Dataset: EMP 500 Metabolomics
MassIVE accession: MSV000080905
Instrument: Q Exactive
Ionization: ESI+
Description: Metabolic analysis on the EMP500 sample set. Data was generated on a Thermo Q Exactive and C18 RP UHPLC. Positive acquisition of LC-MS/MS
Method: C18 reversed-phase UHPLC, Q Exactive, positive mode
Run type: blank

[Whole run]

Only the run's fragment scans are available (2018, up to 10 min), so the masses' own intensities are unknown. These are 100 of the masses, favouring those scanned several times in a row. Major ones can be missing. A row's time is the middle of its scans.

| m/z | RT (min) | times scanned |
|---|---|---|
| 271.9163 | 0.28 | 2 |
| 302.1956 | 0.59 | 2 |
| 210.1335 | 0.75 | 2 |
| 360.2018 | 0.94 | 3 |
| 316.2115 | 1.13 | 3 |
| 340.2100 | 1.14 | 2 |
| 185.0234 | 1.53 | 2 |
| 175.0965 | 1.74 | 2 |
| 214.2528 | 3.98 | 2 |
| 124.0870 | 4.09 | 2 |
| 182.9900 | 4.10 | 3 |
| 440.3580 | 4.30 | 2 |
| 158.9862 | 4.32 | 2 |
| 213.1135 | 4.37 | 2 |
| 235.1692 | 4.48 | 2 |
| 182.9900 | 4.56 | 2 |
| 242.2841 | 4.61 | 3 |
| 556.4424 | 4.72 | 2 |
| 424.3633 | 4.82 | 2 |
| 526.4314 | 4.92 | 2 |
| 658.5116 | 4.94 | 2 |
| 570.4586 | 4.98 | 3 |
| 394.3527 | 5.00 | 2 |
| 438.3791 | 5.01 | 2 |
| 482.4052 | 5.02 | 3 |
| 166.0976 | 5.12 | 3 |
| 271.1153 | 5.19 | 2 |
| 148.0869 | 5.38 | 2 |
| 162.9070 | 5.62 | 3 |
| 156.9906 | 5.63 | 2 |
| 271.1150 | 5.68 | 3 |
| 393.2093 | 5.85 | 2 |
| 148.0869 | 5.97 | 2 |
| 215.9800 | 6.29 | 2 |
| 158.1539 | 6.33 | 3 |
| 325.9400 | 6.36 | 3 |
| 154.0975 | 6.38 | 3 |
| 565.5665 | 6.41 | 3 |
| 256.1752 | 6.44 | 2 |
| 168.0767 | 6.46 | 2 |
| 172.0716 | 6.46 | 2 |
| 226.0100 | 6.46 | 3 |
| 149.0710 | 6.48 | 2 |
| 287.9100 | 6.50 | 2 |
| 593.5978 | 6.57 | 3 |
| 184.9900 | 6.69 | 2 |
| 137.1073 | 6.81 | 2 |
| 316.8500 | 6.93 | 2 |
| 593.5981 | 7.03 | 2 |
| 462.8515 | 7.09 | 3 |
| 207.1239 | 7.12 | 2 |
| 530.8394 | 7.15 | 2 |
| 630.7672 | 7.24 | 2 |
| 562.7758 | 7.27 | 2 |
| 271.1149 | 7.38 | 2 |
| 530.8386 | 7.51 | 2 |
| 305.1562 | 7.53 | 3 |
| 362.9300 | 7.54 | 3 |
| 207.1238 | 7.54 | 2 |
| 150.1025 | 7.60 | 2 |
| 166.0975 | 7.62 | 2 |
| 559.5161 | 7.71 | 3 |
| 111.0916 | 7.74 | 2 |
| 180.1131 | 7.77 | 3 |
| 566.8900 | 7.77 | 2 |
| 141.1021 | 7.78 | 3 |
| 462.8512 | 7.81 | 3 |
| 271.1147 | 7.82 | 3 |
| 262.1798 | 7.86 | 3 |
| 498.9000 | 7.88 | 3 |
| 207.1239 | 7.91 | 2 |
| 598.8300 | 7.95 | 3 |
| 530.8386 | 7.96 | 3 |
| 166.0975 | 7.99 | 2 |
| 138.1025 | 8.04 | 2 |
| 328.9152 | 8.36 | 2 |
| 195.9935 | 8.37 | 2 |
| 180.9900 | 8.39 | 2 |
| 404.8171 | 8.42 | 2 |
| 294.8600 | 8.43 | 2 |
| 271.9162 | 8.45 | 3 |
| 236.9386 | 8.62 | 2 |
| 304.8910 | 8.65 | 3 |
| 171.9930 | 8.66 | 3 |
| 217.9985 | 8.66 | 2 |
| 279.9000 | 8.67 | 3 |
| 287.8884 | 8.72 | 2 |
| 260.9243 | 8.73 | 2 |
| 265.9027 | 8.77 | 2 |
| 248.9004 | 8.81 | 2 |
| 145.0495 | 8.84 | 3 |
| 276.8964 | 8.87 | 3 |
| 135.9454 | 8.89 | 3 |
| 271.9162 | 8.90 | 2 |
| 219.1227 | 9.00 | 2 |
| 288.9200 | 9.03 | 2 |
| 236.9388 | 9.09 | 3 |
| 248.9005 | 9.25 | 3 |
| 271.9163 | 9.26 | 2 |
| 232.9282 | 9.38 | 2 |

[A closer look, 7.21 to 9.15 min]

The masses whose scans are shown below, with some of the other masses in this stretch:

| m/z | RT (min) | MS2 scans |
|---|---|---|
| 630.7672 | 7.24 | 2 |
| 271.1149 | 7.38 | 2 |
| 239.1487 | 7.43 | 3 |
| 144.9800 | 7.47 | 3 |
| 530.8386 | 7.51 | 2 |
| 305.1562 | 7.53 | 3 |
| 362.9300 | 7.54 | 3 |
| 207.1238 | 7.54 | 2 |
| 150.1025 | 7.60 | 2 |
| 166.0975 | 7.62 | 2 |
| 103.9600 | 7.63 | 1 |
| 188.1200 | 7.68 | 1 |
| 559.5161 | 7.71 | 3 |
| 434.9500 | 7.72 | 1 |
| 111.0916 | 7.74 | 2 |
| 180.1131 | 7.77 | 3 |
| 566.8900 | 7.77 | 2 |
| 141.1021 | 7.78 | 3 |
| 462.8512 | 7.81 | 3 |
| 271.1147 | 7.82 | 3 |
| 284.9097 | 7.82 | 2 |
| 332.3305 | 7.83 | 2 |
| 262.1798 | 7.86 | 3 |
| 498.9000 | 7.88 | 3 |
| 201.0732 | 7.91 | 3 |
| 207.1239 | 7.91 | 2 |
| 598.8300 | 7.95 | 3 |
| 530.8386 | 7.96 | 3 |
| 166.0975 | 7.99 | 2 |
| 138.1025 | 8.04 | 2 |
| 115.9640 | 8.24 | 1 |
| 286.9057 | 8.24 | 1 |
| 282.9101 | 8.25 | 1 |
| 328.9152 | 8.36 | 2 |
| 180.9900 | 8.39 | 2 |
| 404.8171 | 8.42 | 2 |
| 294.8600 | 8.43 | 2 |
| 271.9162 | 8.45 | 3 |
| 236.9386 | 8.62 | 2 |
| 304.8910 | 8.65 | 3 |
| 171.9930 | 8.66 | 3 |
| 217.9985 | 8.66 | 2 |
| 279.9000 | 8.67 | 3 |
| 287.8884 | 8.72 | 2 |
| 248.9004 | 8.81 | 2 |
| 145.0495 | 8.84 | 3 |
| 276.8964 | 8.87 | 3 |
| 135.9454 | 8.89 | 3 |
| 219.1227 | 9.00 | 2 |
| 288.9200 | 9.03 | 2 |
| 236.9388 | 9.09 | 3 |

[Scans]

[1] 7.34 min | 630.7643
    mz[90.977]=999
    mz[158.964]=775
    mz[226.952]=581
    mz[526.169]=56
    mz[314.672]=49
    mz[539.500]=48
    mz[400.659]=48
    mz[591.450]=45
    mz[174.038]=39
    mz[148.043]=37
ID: Likely inorganic or metal-containing ion. Confidence 0.80.

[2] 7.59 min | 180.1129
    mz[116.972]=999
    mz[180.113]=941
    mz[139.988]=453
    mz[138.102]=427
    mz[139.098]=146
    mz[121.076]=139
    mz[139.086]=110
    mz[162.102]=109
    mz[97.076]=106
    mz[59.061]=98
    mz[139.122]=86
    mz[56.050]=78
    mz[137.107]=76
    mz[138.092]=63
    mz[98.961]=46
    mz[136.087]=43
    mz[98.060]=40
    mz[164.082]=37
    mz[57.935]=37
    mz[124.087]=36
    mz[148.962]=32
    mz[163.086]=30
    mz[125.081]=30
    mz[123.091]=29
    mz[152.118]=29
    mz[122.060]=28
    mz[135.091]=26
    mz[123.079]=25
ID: Ion C9H14N3O+, likely [M+H]+ of C9H13N3O; structure open.

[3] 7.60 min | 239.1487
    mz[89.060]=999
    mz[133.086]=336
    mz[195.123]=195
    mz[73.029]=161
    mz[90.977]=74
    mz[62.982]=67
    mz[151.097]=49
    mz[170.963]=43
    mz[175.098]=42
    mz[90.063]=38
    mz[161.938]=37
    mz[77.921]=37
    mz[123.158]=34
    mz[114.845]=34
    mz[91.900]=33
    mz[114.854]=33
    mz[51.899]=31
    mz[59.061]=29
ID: Likely pentaethylene glycol, OCCOCCOCCOCCOCCO (C10H22O6, [M+H]+). Confidence 0.85. Class: Organooxygen compounds.
Structure candidates for C10H22O6 [M+H]+, most likely first:
  85% pentaethylene glycol, OCCOCCOCCOCCOCCO
  15% other
Fragment ions:
  195.123 C8H19O5+ loss of C2H4O
  175.098 C8H15O4+
  151.097 C6H15O4+ loss of C4H8O2
  133.086 C6H13O3+
  89.060 C4H9O2+
  73.029 C3H5O2+

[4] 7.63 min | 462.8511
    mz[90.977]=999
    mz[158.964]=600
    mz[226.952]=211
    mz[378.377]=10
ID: Likely salt cluster ion: C4H8O10Cl2Na6K+. Confidence 0.87.

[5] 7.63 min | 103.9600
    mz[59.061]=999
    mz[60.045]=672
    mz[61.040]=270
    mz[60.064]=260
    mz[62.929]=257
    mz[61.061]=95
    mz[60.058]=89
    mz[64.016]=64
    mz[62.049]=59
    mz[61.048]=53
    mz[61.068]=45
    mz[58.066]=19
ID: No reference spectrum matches. No formula scored well.

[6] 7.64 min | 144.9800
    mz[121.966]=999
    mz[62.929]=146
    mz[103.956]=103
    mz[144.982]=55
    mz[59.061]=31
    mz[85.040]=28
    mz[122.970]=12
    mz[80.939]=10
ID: Likely inorganic or metal-containing ion. A better scan would help confirm this. Confidence 0.77.

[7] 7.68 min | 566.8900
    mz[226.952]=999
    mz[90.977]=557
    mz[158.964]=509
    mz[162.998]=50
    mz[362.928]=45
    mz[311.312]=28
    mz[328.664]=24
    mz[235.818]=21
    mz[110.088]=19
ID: Likely salt cluster ion. Confidence 0.80.

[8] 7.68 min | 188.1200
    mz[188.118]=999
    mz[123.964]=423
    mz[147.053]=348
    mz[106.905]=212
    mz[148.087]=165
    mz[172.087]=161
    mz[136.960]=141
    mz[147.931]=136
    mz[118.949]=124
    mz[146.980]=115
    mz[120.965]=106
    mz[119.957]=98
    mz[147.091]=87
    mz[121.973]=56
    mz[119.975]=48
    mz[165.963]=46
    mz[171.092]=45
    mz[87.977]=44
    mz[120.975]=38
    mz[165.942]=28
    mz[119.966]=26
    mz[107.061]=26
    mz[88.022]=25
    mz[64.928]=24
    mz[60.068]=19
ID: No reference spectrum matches. No formula scored well. Low-mass fragments fit 171.092 C11H11N2+, 148.087 C8H10N3+, 107.061 C6H7N2+.

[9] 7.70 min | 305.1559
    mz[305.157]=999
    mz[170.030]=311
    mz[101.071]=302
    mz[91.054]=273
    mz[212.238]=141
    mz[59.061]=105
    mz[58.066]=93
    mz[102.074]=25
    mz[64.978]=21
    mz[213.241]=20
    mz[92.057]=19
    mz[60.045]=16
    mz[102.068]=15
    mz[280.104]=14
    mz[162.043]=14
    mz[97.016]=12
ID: Best ion formula, uncertain: C12H26NaO7+. This ion alone may not settle the call.

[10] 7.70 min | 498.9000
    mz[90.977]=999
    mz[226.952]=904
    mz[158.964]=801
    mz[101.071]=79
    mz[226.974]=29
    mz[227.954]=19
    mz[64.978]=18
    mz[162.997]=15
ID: Likely salt cluster ion. Confidence 0.96.

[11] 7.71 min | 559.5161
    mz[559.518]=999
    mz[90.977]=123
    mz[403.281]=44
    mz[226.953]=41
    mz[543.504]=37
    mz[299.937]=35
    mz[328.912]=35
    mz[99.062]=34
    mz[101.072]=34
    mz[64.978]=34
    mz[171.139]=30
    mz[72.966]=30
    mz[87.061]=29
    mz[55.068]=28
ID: Composition C34H68N2NaO2+; not identified further. This ion alone may not settle the call.

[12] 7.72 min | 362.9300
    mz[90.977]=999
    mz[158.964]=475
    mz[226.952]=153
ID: Likely salt cluster ion. Confidence 0.97.

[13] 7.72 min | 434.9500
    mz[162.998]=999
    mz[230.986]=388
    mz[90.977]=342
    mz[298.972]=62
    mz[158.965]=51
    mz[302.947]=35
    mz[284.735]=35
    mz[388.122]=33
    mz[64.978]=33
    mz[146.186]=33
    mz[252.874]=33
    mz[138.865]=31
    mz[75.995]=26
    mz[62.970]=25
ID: Likely inorganic or metal-containing ion. Confidence 0.80.

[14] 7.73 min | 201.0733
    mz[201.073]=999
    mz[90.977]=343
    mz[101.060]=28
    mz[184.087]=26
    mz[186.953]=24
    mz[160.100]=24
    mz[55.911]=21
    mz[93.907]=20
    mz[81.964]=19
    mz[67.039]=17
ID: Best ion formula, uncertain: C7H14NaO5+. A better scan would help confirm this.

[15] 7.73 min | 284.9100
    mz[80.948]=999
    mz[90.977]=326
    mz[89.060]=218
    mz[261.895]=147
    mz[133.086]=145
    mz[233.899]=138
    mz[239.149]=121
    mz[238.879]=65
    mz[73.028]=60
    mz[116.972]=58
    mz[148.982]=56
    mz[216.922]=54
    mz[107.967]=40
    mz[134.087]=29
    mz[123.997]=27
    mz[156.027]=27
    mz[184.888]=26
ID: Likely inorganic or metal-containing ion. Confidence 0.80.

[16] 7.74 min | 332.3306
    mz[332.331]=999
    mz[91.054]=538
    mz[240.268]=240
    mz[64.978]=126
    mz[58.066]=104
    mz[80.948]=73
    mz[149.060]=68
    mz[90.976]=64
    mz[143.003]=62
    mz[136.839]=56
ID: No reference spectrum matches. Candidate ion formulas, none certain: C23H42N+, score 0.62. Assuming C23H42N+: peaks explained: 240.268 C16H34N+, 91.054 C7H7+, 58.066 C3H8N+.

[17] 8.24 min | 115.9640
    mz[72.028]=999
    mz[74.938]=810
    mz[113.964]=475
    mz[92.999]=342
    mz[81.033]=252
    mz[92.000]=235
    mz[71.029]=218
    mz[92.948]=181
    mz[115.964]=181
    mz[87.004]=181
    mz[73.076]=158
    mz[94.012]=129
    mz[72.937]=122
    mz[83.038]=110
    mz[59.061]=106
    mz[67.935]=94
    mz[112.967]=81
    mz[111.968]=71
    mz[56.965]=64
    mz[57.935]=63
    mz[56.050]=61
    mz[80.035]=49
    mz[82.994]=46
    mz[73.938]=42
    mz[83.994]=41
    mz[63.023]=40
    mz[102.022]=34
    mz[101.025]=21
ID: Likely nickel adduct ion: NiC2H4NO+. A better scan would help confirm this. Confidence 0.76.

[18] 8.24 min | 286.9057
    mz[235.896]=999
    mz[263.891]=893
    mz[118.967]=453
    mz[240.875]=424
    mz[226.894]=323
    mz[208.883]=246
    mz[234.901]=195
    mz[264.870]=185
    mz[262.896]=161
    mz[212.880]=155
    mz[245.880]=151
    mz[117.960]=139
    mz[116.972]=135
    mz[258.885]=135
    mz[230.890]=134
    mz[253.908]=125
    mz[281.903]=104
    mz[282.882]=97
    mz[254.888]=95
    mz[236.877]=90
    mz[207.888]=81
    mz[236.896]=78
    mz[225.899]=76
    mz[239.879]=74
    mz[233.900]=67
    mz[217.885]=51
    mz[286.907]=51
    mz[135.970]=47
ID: Likely inorganic or metal-containing ion. Confidence 0.80.

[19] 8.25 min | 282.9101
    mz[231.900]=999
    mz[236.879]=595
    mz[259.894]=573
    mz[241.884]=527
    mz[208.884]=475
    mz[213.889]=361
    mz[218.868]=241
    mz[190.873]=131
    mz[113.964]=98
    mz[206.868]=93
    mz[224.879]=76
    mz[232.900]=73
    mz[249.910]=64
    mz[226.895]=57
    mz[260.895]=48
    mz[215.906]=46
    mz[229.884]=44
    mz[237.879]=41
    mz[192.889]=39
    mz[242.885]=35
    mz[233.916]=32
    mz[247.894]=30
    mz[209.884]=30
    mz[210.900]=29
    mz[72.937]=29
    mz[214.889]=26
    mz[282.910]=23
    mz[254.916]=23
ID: Likely inorganic or metal-containing ion. Confidence 0.80.

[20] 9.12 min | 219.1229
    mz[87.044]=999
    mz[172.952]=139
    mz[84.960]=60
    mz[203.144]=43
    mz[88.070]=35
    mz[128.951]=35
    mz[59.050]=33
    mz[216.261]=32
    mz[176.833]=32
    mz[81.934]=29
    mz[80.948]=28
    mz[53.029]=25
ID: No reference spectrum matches. Candidate ion formulas, none certain: C10H19O5+, score 0.27. Low-mass fragments fit 87.044 C4H7O2+.

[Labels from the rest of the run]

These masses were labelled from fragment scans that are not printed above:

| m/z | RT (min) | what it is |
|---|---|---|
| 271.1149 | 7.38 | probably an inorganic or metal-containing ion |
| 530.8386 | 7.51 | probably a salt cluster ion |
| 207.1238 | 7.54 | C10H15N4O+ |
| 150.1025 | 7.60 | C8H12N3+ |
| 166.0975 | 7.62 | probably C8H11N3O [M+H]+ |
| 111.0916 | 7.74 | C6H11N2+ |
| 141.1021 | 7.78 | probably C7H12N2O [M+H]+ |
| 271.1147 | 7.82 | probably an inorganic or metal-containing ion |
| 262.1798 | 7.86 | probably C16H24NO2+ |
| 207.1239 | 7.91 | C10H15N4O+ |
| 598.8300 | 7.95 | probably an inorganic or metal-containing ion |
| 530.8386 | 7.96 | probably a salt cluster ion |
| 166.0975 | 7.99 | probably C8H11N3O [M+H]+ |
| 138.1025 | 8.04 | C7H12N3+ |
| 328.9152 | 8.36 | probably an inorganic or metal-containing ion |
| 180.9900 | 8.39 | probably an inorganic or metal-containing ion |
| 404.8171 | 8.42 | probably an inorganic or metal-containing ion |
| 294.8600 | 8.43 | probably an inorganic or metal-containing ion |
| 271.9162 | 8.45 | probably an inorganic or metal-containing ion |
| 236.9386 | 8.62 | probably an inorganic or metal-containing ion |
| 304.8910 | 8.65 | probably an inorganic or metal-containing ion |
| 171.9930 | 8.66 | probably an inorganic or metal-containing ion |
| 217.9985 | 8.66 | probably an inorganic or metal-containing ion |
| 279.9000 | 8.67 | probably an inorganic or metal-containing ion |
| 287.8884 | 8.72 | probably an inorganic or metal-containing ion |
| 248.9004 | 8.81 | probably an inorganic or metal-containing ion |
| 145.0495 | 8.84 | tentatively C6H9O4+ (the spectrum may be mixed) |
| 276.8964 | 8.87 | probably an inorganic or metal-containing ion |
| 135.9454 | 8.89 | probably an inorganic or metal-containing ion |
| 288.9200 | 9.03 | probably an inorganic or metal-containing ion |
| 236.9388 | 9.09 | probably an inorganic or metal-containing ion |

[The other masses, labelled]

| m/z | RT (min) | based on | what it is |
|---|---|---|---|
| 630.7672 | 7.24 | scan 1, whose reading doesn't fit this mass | not assigned |
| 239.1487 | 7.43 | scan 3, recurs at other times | likely pentaethylene glycol, C10H22O6 [M+H]+, usually a lab contaminant (perhaps background, or a peak's tail) |
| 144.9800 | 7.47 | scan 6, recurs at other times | probably an inorganic or metal-containing ion (perhaps background, or a peak's tail) |
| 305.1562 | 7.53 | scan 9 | tentatively C12H26NaO7+ |
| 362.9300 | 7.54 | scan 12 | probably a salt cluster ion |
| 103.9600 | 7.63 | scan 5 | not assigned |
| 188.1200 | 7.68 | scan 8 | not assigned |
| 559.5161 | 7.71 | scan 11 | probably C34H68N2NaO2+ |
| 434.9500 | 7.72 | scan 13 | probably an inorganic or metal-containing ion |
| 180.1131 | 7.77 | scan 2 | probably C9H13N3O [M+H]+ |
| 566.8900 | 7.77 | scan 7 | probably a salt cluster ion |
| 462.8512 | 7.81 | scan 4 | probably a salt cluster ion |
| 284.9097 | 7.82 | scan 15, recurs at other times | probably an inorganic or metal-containing ion (perhaps background, or a peak's tail) |
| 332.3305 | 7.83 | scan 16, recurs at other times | not assigned (perhaps background, or a peak's tail) |
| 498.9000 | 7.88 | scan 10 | probably a salt cluster ion |
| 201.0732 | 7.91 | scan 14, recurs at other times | tentatively C7H14NaO5+ (perhaps background, or a peak's tail) |
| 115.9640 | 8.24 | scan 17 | probably a nickel adduct ion |
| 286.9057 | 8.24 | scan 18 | probably an inorganic or metal-containing ion |
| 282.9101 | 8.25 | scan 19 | probably an inorganic or metal-containing ion |
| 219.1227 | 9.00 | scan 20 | not assigned |